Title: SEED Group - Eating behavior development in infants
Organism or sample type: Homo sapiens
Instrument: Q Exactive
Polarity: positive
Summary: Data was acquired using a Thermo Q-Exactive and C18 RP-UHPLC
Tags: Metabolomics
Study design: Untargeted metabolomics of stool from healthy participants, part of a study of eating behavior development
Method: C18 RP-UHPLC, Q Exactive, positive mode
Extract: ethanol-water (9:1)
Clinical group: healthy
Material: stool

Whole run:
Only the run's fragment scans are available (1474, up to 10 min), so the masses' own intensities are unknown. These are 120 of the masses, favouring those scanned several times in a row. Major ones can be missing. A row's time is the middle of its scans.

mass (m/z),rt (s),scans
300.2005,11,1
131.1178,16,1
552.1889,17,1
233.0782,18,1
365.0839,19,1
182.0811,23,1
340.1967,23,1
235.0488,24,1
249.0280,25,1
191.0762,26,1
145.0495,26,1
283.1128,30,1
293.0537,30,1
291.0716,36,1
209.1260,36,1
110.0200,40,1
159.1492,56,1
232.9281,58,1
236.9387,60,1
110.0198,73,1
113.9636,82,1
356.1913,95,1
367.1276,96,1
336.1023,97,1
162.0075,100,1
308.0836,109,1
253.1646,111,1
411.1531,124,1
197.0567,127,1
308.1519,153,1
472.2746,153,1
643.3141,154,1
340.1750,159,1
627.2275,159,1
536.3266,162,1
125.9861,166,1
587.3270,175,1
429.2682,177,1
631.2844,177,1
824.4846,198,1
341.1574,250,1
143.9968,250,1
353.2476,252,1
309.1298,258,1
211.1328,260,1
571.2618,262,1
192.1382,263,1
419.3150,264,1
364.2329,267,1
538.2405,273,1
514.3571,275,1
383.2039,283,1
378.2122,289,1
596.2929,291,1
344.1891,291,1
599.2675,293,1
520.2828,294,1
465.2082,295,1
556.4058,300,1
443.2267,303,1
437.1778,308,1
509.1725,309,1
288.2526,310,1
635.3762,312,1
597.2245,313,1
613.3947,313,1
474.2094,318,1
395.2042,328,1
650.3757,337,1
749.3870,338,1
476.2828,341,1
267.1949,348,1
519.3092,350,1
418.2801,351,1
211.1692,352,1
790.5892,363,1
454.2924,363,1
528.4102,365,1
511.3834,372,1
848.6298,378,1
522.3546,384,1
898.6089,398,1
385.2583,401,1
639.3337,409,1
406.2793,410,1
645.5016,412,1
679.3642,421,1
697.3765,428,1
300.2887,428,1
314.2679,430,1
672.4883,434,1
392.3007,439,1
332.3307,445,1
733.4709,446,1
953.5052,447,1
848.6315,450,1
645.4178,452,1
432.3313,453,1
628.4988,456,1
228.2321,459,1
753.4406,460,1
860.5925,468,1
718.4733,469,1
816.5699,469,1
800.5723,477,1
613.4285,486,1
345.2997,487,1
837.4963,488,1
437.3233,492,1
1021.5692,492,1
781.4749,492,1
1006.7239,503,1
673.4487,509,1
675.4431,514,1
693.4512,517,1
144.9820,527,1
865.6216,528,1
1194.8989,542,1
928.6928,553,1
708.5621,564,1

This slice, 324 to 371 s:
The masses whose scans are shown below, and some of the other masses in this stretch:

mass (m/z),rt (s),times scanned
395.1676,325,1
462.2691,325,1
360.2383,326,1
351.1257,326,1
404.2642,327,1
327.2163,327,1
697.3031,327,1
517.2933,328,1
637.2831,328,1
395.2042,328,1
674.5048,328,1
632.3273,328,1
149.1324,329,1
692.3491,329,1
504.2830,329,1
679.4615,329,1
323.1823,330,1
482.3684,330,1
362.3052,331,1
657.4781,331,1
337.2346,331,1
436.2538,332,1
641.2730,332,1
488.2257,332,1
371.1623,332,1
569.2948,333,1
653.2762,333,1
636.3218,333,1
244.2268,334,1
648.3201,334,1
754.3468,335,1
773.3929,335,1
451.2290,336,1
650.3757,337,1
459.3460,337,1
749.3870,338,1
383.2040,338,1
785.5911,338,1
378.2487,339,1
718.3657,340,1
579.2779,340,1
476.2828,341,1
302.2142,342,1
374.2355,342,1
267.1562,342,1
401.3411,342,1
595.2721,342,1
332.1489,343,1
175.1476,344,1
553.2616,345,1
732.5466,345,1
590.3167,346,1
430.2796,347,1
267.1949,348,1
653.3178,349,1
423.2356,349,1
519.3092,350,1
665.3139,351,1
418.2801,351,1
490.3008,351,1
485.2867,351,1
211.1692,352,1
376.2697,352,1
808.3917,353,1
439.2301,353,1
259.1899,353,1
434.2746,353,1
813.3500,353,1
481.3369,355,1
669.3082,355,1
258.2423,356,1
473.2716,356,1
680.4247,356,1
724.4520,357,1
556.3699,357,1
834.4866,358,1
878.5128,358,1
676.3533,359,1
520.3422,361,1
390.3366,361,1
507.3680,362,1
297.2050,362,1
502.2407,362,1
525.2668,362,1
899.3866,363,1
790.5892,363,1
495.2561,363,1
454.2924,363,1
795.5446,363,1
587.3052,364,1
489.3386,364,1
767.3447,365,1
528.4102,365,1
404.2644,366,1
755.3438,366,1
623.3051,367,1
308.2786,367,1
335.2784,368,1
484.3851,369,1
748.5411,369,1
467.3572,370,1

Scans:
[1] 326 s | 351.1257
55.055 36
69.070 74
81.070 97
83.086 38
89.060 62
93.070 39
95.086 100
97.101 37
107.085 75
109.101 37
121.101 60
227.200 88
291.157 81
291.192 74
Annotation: Ion formula probably C18H23O5S+.
Annotated peaks: 55.055 C4H7+; 69.070 C5H9+; 81.070 C6H9+; 83.086 C6H11+; 93.070 C7H9+; 95.086 C7H11+; 97.101 C7H13+; 107.085 C8H11+; 109.101 C8H13+

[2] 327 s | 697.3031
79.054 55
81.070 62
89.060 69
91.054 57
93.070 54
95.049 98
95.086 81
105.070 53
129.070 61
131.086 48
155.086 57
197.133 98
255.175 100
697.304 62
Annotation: Low-mass fragments fit 155.086 C12H11+, 131.086 C10H11+, 129.070 C10H9+, 105.070 C8H9+, 95.086 C7H11+, 95.049 C6H7O+, 93.070 C7H9+, 91.054 C7H7+, 89.060 C4H9O2+, 81.070 C6H9+, 79.054 C6H7+. Often a marker: 91.054 (benzyl or tropylium), 89.060 (polyethylene glycol unit); isomers are possible. Formula candidates: C27H54O18P+, score 0.25; C32H50NaO15+, score 0.13. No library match.

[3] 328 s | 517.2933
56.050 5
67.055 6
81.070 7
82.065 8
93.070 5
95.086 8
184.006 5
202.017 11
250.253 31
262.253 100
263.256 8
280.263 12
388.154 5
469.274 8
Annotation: Low-mass fragments fit 95.086 C7H11+, 82.065 C5H8N+, 81.070 C6H9+, 67.055 C5H7+, 56.050 C3H6N+. Formula candidates: C25H45N2O7S+, score 0.45. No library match.

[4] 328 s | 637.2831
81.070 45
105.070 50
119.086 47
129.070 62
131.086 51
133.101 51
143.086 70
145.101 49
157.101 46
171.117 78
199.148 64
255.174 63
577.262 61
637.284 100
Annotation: Ion formula probably C30H46NaO13+.
Annotated peaks: 81.070 C6H9+; 105.070 C8H9+; 119.086 C9H11+; 129.070 C10H9+; 131.086 C10H11+; 143.086 C11H11+; 145.101 C11H13+; 157.101 C12H13+; 171.117 C13H15+; 199.148 C15H19+; 255.174 C18H23O+; 577.262 C28H42NaO11+ (C2H4O2 lost); 637.284 C30H46NaO13+ (precursor)

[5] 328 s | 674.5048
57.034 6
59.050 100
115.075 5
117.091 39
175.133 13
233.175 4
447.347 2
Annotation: Best structure, with high confidence: PPG (11), CC(O)COC(C)COC(C)COC(C)COC(C)COC(C)COC(C)COC(C)COC(C)COC(C)COC(C)CO (C33H68O12, [M+NH4]+).
Structure candidates for C33H68O12 [M+NH4]+, most likely first: 0.94 PPG (11), CC(O)COC(C)COC(C)COC(C)COC(C)COC(C)COC(C)COC(C)COC(C)COC(C)COC(C)CO; 0.06 something else
Annotated peaks: 57.034 C3H5O+; 59.050 C3H7O+; 115.075 C6H11O2+; 117.091 C6H13O2+; 175.133 C9H19O3+

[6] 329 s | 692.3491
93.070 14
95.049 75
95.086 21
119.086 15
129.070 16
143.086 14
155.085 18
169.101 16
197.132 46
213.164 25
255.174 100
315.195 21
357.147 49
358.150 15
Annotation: Formula candidates: C32H54NO15+, score 0.63. Top candidate: [M+NH4]+ of C32H50O15. If C32H54NO15+: assigned product ions: 357.147 C24H21O3+, 315.195 C20H27O3+, 255.174 C18H23O+, 213.164 C16H21+, 197.132 C15H17+, 169.101 C13H13+, 155.085 C12H11+, 143.086 C11H11+, 129.070 C10H9+, 119.086 C9H11+, 95.086 C7H11+, 95.049 C6H7O+, 93.070 C7H9+. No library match.

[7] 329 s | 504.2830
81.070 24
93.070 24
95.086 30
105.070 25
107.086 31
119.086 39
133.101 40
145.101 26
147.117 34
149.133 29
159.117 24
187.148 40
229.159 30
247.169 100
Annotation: Low-mass fragments fit 159.117 C12H15+, 149.133 C11H17+, 147.117 C11H15+, 145.101 C11H13+, 119.086 C9H11+, 107.086 C8H11+, 105.070 C8H9+, 95.086 C7H11+, 93.070 C7H9+, 81.070 C6H9+. No formula scored well. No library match.

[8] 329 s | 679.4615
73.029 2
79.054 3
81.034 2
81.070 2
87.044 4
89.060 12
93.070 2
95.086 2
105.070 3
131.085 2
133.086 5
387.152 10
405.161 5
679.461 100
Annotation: Comes out with scan 5, and together they fit one molecule, C33H68O12, as [M+NH4]+ there and [M+Na]+ here. [M+Na]+ of C33H68O12; best candidate, uncertain: PPG (11), CC(O)COC(C)COC(C)COC(C)COC(C)COC(C)COC(C)COC(C)COC(C)COC(C)COC(C)CO. This ion alone may not settle the call.
Annotated peaks: 73.029 C3H5O2+; 79.054 C6H7+; 81.034 C5H5O+; 81.070 C6H9+; 87.044 C4H7O2+; 89.060 C4H9O2+; 93.070 C7H9+; 95.086 C7H11+; 105.070 C8H9+; 131.085 C10H11+; 679.461 C33H68NaO12+ (precursor)

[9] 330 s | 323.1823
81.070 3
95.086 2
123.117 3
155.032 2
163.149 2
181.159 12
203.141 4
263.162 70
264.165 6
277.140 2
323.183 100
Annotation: Likely formula C16H28O5 ([M+Na]+, ion C16H28NaO5+).
Annotated peaks: 181.159 C12H21O+; 203.141 C12H20NaO+; 263.162 C14H24NaO3+ (C2H4O2 lost); 323.183 C16H28NaO5+ (precursor)

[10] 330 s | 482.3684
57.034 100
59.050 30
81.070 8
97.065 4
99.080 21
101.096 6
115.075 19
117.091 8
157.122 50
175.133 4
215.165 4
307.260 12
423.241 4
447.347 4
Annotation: Likely formula C24H48O8 ([M+NH4]+, ion C24H52NO8+).
Structure candidates for C24H48O8 [M+NH4]+, most likely first: 0.10 C=CCOCC(C)OCC(C)OCC(C)OCC(C)OCC(C)OCC(C)OCC(C)O (in silico); 0.08 1,5,9,13,17,21,25,29-octaoxacyclodotriacontane, C1COCCCOCCCOCCCOCCCOCCCOCCCOCCCOC1; 0.82 something else
Annotated peaks: 57.034 C3H5O+; 59.050 C3H7O+; 81.070 C6H9+; 99.080 C6H11O+; 101.096 C6H13O+; 115.075 C6H11O2+; 117.091 C6H13O2+; 157.122 C9H17O2+; 215.165 C12H23O3+

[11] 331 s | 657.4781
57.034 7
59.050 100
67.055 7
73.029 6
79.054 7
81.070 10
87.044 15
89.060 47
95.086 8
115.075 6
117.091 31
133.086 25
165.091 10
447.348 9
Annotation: Appears at about the same time as scan 5, and together they fit one molecule, C33H68O12, as [M+NH4]+ there and [M+H]+ here. [M+H]+ of C33H68O12; best candidate, uncertain: PPG (11), CC(O)COC(C)COC(C)COC(C)COC(C)COC(C)COC(C)COC(C)COC(C)COC(C)COC(C)CO.
Structure candidates for C33H68O12 [M+H]+, most likely first: 0.64 PPG (11), CC(O)COC(C)COC(C)COC(C)COC(C)COC(C)COC(C)COC(C)COC(C)COC(C)COC(C)CO; 0.36 something else
Annotated peaks: 57.034 C3H5O+; 59.050 C3H7O+; 67.055 C5H7+; 73.029 C3H5O2+; 79.054 C6H7+; 81.070 C6H9+; 87.044 C4H7O2+; 89.060 C4H9O2+; 95.086 C7H11+; 115.075 C6H11O2+; 117.091 C6H13O2+; 165.091 C10H13O2+

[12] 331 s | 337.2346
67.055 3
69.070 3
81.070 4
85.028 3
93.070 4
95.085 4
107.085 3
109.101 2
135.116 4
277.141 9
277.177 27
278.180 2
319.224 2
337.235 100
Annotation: Likely formula C18H34O4 ([M+Na]+, ion C18H34NaO4+).
Annotated peaks: 67.055 C5H7+; 69.070 C5H9+; 81.070 C6H9+; 85.028 C4H5O2+; 93.070 C7H9+; 95.085 C7H11+; 107.085 C8H11+; 109.101 C8H13+; 135.116 C10H15+; 277.177 C15H26NaO3+ (C3H8O lost); 319.224 C18H32NaO3+ (H2O lost); 337.235 C18H34NaO4+ (precursor)

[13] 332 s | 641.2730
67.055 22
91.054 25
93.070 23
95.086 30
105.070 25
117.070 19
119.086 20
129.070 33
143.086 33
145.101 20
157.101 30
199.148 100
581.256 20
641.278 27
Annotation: Low-mass fragments fit 157.101 C12H13+, 145.101 C11H13+, 143.086 C11H11+, 129.070 C10H9+, 119.086 C9H11+, 117.070 C9H9+, 105.070 C8H9+, 95.086 C7H11+, 93.070 C7H9+, 91.054 C7H7+, 67.055 C5H7+. Often a marker: 91.054 (benzyl or tropylium); isomers are possible. Formula candidates: C38H41O9+, score 0.43. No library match.

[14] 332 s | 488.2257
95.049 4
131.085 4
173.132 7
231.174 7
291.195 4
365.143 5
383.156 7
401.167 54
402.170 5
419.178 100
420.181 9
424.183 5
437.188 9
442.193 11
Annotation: Low-mass fragments fit 173.132 C13H17+. Formula candidates: C19H39NO11P+, score 0.11. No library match.

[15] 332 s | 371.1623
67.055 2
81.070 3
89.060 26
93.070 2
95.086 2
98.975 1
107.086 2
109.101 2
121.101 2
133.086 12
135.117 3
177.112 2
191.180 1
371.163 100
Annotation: Low-mass fragments fit 135.117 C10H15+, 109.101 C8H13+, 107.086 C8H11+, 95.086 C7H11+, 93.070 C7H9+, 89.060 C4H9O2+, 81.070 C6H9+, 67.055 C5H7+. Often a marker: 89.060 (polyethylene glycol unit); isomers are possible. No formula scored well. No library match.

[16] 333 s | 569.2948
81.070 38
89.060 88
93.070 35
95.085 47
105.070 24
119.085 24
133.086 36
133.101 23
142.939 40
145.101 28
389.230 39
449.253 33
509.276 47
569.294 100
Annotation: Mass differences fit C2H4O2 to 509.276. Low-mass fragments fit 145.101 C11H13+, 119.085 C9H11+, 105.070 C8H9+, 95.085 C7H11+, 93.070 C7H9+, 89.060 C4H9O2+, 81.070 C6H9+. Often a marker: 89.060 (polyethylene glycol unit); isomers are possible. No formula scored well. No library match. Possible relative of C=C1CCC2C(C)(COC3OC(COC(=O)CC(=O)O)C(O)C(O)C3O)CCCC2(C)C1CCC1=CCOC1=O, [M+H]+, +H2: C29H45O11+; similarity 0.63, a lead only.

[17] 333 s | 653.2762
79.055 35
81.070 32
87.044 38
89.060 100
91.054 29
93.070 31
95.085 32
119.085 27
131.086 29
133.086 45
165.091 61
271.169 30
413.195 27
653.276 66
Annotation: Low-mass fragments fit 131.086 C10H11+, 119.085 C9H11+, 95.085 C7H11+, 93.070 C7H9+, 91.054 C7H7+, 89.060 C4H9O2+, 87.044 C4H7O2+, 81.070 C6H9+, 79.055 C6H7+. Often a marker: 91.054 (benzyl or tropylium), 89.060 (polyethylene glycol unit); isomers are possible. Formula candidates: C25H50O17P+, score 0.09; C39H41O9+, score 0.09. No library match.

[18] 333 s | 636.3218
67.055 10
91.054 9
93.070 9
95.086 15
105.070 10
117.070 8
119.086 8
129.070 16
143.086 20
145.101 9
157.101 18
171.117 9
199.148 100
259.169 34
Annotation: Formula candidates: C29H50NO14+, score 0.79. Top candidate: [M+NH4]+ of C29H46O14. If C29H50NO14+: assigned ions: 259.169 C17H23O2+, 199.148 C15H19+, 171.117 C13H15+, 157.101 C12H13+, 145.101 C11H13+, 143.086 C11H11+, 129.070 C10H9+, 119.086 C9H11+, 117.070 C9H9+, 105.070 C8H9+, 95.086 C7H11+, 93.070 C7H9+, 91.054 C7H7+, 67.055 C5H7+. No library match.

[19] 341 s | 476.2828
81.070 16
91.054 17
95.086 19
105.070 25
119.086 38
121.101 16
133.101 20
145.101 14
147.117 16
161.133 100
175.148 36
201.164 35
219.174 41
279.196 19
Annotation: Ion formula C21H43NNaO9+; adduct and structure open. This ion alone may not settle the call.
Annotated peaks: 81.070 C6H9+; 91.054 C7H7+; 95.086 C7H11+; 105.070 C8H9+; 119.086 C9H11+; 145.101 C11H13+; 147.117 C11H15+; 161.133 C12H17+; 175.148 C13H19+; 201.164 C15H21+; 219.174 C15H23O+

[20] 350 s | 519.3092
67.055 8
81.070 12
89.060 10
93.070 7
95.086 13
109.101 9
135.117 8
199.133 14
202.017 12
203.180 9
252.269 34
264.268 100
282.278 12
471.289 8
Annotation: Ion formula probably C25H47N2O7S+.
Annotated peaks: 67.055 C5H7+; 81.070 C6H9+; 93.070 C7H9+; 95.086 C7H11+; 109.101 C8H13+; 135.117 C10H15+; 199.133 C11H19O3+; 202.017 C7H8NO4S+; 203.180 C15H23+; 252.269 C17H34N+; 264.268 C18H34N+; 282.278 C18H36NO+; 471.289 C24H43N2O5S+ (CH4O2 lost)

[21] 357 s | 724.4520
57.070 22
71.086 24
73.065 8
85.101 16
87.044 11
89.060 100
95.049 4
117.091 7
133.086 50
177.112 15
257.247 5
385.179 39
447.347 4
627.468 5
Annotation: [M+NH4]+ of C32H66O14S; a weak lead is CCCCCCCCCCCCOCCOCCOCCOCCOCCOCCOCCOCCOCCOCCOS(=O)(=O)O or something close to it. Class: Organic sulfuric acids and derivatives.
Annotated peaks: 57.070 C4H9+; 71.086 C5H11+; 73.065 C4H9O+; 85.101 C6H13+; 87.044 C4H7O2+; 89.060 C4H9O2+; 95.049 C6H7O+; 117.091 C6H13O2+; 177.112 C8H17O4+; 257.247 C16H33O2+; 627.468 C32H67O11+ (H3NO3S lost)

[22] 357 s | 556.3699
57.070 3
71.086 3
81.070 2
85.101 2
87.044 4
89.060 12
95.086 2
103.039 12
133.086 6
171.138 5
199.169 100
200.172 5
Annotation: [M+NH4]+ of C26H50O11; best candidate, uncertain: CCCCCCCCCC(=O)OCCOCCOCCOCCOCCOCCOCCOCC(=O)O.
Structure candidates for C26H50O11 [M+NH4]+, most likely first: 0.63 CCCCCCCCCC(=O)OCCOCCOCCOCCOCCOCCOCCOCC(=O)O; 0.37 something else
Annotated peaks: 89.060 C4H9O2+; 103.039 C4H7O3+; 171.138 C10H19O2+; 199.169 C12H23O2+

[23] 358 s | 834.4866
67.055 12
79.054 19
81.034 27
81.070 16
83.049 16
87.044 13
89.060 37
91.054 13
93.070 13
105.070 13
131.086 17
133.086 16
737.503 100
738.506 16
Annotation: Low-mass fragments fit 131.086 C10H11+, 105.070 C8H9+, 93.070 C7H9+, 91.054 C7H7+, 89.060 C4H9O2+, 87.044 C4H7O2+, 83.049 C5H7O+, 81.070 C6H9+, 81.034 C5H5O+, 79.054 C6H7+, 67.055 C5H7+. Often a marker: 89.060 (polyethylene glycol unit); isomers are possible. No formula scored well. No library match.

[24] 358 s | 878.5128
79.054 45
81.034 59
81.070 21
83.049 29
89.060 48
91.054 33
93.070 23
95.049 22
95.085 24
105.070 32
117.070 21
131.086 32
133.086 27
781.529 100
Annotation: Low-mass fragments fit 131.086 C10H11+, 117.070 C9H9+, 105.070 C8H9+, 95.085 C7H11+, 95.049 C6H7O+, 93.070 C7H9+, 91.054 C7H7+, 89.060 C4H9O2+, 83.049 C5H7O+, 81.070 C6H9+, 81.034 C5H5O+, 79.054 C6H7+. Often a marker: 91.054 (benzyl or tropylium), 89.060 (polyethylene glycol unit); isomers are possible. No formula scored well. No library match.

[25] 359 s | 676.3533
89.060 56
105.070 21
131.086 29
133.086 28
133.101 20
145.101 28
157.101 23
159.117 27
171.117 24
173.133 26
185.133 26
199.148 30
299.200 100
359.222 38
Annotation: Formula candidates: C32H54NO14+, score 0.77. Top candidate: [M+NH4]+ of C32H50O14. If C32H54NO14+: fragments: 359.222 C22H31O4+, 299.200 C20H27O2+, 199.148 C15H19+, 185.133 C14H17+, 173.133 C13H17+, 171.117 C13H15+, 159.117 C12H15+, 157.101 C12H13+, 145.101 C11H13+, 131.086 C10H11+, 105.070 C8H9+, 89.060 C4H9O2+. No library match.

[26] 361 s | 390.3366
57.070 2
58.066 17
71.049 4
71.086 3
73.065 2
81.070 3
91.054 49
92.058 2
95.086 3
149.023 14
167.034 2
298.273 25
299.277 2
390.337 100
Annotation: Likely formula C25H44NO2 ([M]+, ion C25H44NO2+). Class: Benzene and substituted derivatives.
Structure candidates for C25H44NO2 [M]+, most likely first: 0.17 C[N+](C)(CCCCCCCCCCCCCCCC(=O)O)Cc1ccccc1 (in silico); 0.04 COC(=O)CCCCCCCCCCCCCC[N+](C)(C)Cc1ccccc1 (in silico); 0.79 something else
Annotated peaks: 58.066 C3H8N+; 71.049 C4H7O+; 71.086 C5H11+; 81.070 C6H9+; 91.054 C7H7+; 95.086 C7H11+; 298.273 C18H36NO2+ (C7H8 lost); 390.337 C25H44NO2+ (precursor)

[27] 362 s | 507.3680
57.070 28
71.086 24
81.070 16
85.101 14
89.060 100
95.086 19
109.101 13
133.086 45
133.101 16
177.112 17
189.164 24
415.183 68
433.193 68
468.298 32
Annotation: Ion formula C30H51O6+; adduct and structure open. This scan alone may not settle the call.
Structure candidates for C30H50O6 [M+H]+, most likely first: 0.07 CCC=CC(C)C1OC(=O)C=CC=CCC(O)CC(O)C=CC(C)C(O)C(C)CCCCC(O)C1C; 0.06 Levantilide B, CCC(=O)CCCC1OC(=O)C=CC=CCC(O)CC(O)C(C)C(O)C(C)CC(C)=CC(C)CC1C; 0.87 something else
Annotated peaks: 57.070 C4H9+; 71.086 C5H11+; 81.070 C6H9+; 85.101 C6H13+; 95.086 C7H11+; 109.101 C8H13+; 189.164 C14H21+

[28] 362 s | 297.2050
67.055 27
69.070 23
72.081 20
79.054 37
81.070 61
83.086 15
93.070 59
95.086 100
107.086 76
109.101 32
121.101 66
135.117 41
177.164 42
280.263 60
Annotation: Low-mass fragments fit 135.117 C10H15+, 109.101 C8H13+, 107.086 C8H11+, 95.086 C7H11+, 93.070 C7H9+, 83.086 C6H11+, 81.070 C6H9+, 79.054 C6H7+, 72.081 C4H10N+, 69.070 C5H9+, 67.055 C5H7+. No formula scored well. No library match.

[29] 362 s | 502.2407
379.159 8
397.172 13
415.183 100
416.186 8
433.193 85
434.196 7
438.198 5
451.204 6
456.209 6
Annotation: Formula candidates: C20H41NO11P+, score 0.33. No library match.

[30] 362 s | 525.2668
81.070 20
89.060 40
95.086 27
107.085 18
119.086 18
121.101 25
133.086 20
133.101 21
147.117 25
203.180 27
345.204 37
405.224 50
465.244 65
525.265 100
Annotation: Mass differences fit C6H12O6 to 345.204. Low-mass fragments fit 147.117 C11H15+, 119.086 C9H11+, 107.085 C8H11+, 95.086 C7H11+, 89.060 C4H9O2+, 81.070 C6H9+. Often a marker: 89.060 (polyethylene glycol unit); isomers are possible. No formula scored well. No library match.

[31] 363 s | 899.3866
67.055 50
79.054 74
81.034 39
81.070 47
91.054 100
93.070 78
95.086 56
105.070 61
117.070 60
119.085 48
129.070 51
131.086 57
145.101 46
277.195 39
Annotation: Low-mass fragments fit 145.101 C11H13+, 131.086 C10H11+, 129.070 C10H9+, 119.085 C9H11+, 117.070 C9H9+, 105.070 C8H9+, 95.086 C7H11+, 93.070 C7H9+, 91.054 C7H7+, 81.070 C6H9+, 81.034 C5H5O+, 79.054 C6H7+, 67.055 C5H7+. Often a marker: 91.054 (benzyl or tropylium); isomers are possible. No formula scored well. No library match.

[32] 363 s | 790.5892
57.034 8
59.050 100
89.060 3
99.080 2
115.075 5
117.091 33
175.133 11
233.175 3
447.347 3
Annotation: [M+NH4]+ of C39H80O14, probably CC(O)COC(C)COC(C)COC(C)COC(C)COC(C)COC(C)COC(C)COC(C)COC(C)COC(C)COC(C)COC(C)CO.
Structure candidates for C39H80O14 [M+NH4]+, most likely first: 0.77 CC(O)COC(C)COC(C)COC(C)COC(C)COC(C)COC(C)COC(C)COC(C)COC(C)COC(C)COC(C)COC(C)CO; 0.23 something else
Annotated peaks: 57.034 C3H5O+; 59.050 C3H7O+; 115.075 C6H11O2+; 117.091 C6H13O2+; 175.133 C9H19O3+

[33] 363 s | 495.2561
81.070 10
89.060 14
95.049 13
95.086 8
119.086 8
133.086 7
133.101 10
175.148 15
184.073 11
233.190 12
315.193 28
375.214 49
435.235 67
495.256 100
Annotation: Likely formula C24H40O9 ([M+Na]+, ion C24H40NaO9+).
Annotated peaks: 81.070 C6H9+; 89.060 C4H9O2+; 95.049 C6H7O+; 95.086 C7H11+; 119.086 C9H11+; 175.148 C13H19+; 233.190 C16H25O+; 315.193 C18H28NaO3+; 375.214 C20H32NaO5+; 435.235 C22H36NaO7+ (C2H4O2 lost); 495.256 C24H40NaO9+ (precursor)

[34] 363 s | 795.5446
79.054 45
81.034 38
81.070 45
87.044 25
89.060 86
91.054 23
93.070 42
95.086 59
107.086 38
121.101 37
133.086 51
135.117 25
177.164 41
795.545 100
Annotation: Elutes with scan 32, and the two masses fit one molecule, C39H80O14, as [M+NH4]+ there and [M+Na]+ here. [M+Na]+ of C39H80O14, probably CC(O)COC(C)COC(C)COC(C)COC(C)COC(C)COC(C)COC(C)COC(C)COC(C)COC(C)COC(C)COC(C)CO. This ion alone may not settle the call.
Annotated peaks: 79.054 C6H7+; 81.034 C5H5O+; 81.070 C6H9+; 87.044 C4H7O2+; 89.060 C4H9O2+; 91.054 C7H7+; 93.070 C7H9+; 95.086 C7H11+; 107.086 C8H11+; 135.117 C10H15+; 177.164 C13H21+; 795.545 C39H80NaO14+ (precursor)

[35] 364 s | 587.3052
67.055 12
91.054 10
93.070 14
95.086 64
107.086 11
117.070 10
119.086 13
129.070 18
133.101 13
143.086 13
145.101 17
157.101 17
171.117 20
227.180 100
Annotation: Ion formula probably C29H47O12+.
Annotated peaks: 67.055 C5H7+; 91.054 C7H7+; 93.070 C7H9+; 95.086 C7H11+; 107.086 C8H11+; 117.070 C9H9+; 119.086 C9H11+; 129.070 C10H9+; 143.086 C11H11+; 145.101 C11H13+; 157.101 C12H13+; 171.117 C13H15+; 227.180 C17H23+

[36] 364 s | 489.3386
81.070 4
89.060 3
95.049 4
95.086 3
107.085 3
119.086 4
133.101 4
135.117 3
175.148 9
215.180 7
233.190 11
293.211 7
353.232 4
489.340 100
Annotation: [M+Na]+ of C24H50O8; a weak lead is CCCCCCCCCCOCCOCCOCCOCCOCCOCCOCCO or something close to it. This ion alone may not settle the call.
Annotated peaks: 81.070 C6H9+; 89.060 C4H9O2+; 95.049 C6H7O+; 95.086 C7H11+; 107.085 C8H11+; 119.086 C9H11+; 135.117 C10H15+; 175.148 C13H19+; 215.180 C16H23+; 233.190 C16H25O+; 489.340 C24H50NaO8+ (precursor)

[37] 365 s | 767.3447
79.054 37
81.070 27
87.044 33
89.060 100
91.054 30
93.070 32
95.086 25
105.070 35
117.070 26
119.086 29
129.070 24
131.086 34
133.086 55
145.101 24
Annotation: Ion formula probably C36H56NaO16+. This ion alone may not settle the call.
Annotated peaks: 79.054 C6H7+; 81.070 C6H9+; 87.044 C4H7O2+; 89.060 C4H9O2+; 91.054 C7H7+; 93.070 C7H9+; 95.086 C7H11+; 105.070 C8H9+; 117.070 C9H9+; 119.086 C9H11+; 129.070 C10H9+; 131.086 C10H11+; 145.101 C11H13+

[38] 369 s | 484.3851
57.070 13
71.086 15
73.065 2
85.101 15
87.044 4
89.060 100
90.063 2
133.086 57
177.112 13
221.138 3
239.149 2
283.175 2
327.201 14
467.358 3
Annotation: Appears at about the same time as scan 36, and the two masses fit one molecule, C24H50O8, as [M+Na]+ there and [M+NH4]+ here. [M+NH4]+ of C24H50O8; a weak lead is CCCCCCCCCCOCCOCCOCCOCCOCCOCCOCCO or something close to it.
Annotated peaks: 57.070 C4H9+; 71.086 C5H11+; 85.101 C6H13+; 89.060 C4H9O2+; 177.112 C8H17O4+; 327.201 C14H31O8+

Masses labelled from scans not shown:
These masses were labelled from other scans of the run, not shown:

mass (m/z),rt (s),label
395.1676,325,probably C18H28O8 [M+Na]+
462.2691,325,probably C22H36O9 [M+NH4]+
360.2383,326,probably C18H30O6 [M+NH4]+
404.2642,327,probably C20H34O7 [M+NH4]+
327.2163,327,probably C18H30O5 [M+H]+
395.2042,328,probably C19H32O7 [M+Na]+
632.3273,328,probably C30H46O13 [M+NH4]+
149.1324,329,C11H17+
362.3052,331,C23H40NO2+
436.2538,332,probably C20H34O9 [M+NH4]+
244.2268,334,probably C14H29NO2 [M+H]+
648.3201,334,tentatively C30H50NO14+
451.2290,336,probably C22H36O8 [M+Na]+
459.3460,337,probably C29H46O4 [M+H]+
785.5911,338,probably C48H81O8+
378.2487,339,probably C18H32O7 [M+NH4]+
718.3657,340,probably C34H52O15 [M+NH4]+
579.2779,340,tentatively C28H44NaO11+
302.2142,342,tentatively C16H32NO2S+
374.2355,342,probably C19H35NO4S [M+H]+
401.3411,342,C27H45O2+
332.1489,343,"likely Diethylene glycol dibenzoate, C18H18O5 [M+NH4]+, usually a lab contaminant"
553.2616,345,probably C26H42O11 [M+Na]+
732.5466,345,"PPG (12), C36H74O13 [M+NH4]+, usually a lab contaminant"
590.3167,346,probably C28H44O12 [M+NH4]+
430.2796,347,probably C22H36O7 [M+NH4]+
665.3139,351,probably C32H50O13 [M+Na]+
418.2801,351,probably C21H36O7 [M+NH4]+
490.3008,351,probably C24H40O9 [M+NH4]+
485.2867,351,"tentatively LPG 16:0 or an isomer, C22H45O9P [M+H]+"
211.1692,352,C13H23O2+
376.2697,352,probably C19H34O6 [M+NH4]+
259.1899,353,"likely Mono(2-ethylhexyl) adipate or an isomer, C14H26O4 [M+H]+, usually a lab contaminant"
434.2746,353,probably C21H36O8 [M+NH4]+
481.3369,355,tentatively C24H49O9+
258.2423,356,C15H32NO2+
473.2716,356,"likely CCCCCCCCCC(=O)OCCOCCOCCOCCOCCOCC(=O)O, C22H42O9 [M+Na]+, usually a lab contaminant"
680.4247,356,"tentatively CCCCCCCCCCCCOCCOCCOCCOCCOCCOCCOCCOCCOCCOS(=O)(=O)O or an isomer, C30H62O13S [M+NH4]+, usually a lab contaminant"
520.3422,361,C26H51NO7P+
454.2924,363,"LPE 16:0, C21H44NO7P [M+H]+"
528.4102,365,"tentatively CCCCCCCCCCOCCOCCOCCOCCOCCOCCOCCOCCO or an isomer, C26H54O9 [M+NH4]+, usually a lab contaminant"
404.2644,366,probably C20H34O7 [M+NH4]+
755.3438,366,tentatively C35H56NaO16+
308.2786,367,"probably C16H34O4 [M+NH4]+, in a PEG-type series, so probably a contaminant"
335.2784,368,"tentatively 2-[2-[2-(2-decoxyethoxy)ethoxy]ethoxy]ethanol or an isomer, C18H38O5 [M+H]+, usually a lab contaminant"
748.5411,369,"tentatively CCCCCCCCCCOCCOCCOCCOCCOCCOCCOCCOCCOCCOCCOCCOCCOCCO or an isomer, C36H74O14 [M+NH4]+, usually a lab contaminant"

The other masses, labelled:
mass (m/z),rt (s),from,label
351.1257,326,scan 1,tentatively C18H23O5S+
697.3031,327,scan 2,no label
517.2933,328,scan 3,no label
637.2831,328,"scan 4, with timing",probably [M+Na]+ of the molecule that gives 632.3273 (C30H46O13)
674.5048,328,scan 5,"PPG (11), C33H68O12 [M+NH4]+, usually a lab contaminant"
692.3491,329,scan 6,no label
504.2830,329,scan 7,no label
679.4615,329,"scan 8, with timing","probably [M+Na]+ of the molecule that gives 674.5048 (PPG (11)), usually a lab contaminant"
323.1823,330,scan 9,probably C16H28O5 [M+Na]+
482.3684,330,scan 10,probably C24H48O8 [M+NH4]+
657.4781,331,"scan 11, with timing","probably [M+H]+ of the molecule that gives 674.5048 (PPG (11)), usually a lab contaminant"
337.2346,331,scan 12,probably C18H34O4 [M+Na]+
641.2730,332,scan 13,no label
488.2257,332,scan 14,no label
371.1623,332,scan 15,no label
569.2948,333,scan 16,no label
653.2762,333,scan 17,no label
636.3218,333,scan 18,no label
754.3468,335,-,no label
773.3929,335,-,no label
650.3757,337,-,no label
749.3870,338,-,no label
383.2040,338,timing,probably [M+Na]+ of the molecule that gives 378.2487 (C18H32O7)
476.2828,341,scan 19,probably C21H43NNaO9+
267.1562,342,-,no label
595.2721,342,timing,probably [M+Na]+ of the molecule that gives 590.3167 (C28H44O12)
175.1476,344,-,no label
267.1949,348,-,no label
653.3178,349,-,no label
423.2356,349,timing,probably [M+Na]+ of the molecule that gives 418.2801 (C21H36O7)
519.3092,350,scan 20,tentatively C25H47N2O7S+
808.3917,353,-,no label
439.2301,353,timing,probably [M+Na]+ of the molecule that gives 434.2746 (C21H36O8)
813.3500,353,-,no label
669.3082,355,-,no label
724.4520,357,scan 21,"tentatively CCCCCCCCCCCCOCCOCCOCCOCCOCCOCCOCCOCCOCCOCCOS(=O)(=O)O or an isomer, C32H66O14S [M+NH4]+, usually a lab contaminant"
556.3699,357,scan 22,"tentatively CCCCCCCCCC(=O)OCCOCCOCCOCCOCCOCCOCCOCC(=O)O, C26H50O11 [M+NH4]+, usually a lab contaminant"
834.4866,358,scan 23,no label
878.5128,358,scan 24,no label
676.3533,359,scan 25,no label
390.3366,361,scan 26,probably C25H44NO2 [M]+
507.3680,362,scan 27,probably C30H51O6+
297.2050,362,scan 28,no label
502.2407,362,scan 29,no label
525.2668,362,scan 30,no label
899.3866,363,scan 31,no label
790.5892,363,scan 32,"likely CC(O)COC(C)COC(C)COC(C)COC(C)COC(C)COC(C)COC(C)COC(C)COC(C)COC(C)COC(C)COC(C)CO, C39H80O14 [M+NH4]+, usually a lab contaminant"
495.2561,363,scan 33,probably C24H40O9 [M+Na]+
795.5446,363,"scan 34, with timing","probably [M+Na]+ of the molecule that gives 790.5892 (C39H80O14), usually a lab contaminant"
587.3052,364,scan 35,tentatively C29H47O12+
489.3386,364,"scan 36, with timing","probably [M+Na]+ of the molecule that gives 484.3851 (tentatively CCCCCCCCCCOCCOCCOCCOCCOCCOCCOCCO or an isomer), usually a lab contaminant"
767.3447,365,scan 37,tentatively C36H56NaO16+
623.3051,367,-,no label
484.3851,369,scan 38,"tentatively CCCCCCCCCCOCCOCCOCCOCCOCCOCCOCCO or an isomer, C24H50O8 [M+NH4]+, usually a lab contaminant"
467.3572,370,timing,"probably [M+H]+ of the molecule that gives 484.3851 (tentatively CCCCCCCCCCOCCOCCOCCOCCOCCOCCOCCO or an isomer), usually a lab contaminant"

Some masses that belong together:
- At 328 s, 3 masses probably come from one molecule, PPG (11) (C33H68O12), usually a lab contaminant: 674.5048 [M+NH4]+, 657.4781 [M+H]+ and 679.4615 [M+Na]+.
- At 328 s, 2 masses probably come from one molecule, C30H46O13: 632.3273 [M+NH4]+ and 637.2831 [M+Na]+.
- At 339 s, 2 masses probably come from one molecule, C18H32O7: 378.2487 [M+NH4]+ and 383.2040 [M+Na]+.
- At 346 s, 2 masses probably come from one molecule, C28H44O12: 590.3167 [M+NH4]+ and 595.2721 [M+Na]+.
- At 351 s, 2 masses probably come from one molecule, C21H36O7: 418.2801 [M+NH4]+ and 423.2356 [M+Na]+.
- At 353 s, 2 masses probably come from one molecule, C21H36O8: 434.2746 [M+NH4]+ and 439.2301 [M+Na]+.
- At 363 s, 2 masses probably come from one molecule, likely CC(O)COC(C)COC(C)COC(C)COC(C)COC(C)COC(C)COC(C)COC(C)COC(C)COC(C)COC(C)COC(C)CO (C39H80O14), usually a lab contaminant: 790.5892 [M+NH4]+ and 795.5446 [M+Na]+.
- At 369 s, 3 masses probably come from one molecule, tentatively CCCCCCCCCCOCCOCCOCCOCCOCCOCCOCCO or an isomer (C24H50O8), usually a lab contaminant: 484.3851 [M+NH4]+, 467.3572 [M+H]+ and 489.3386 [M+Na]+.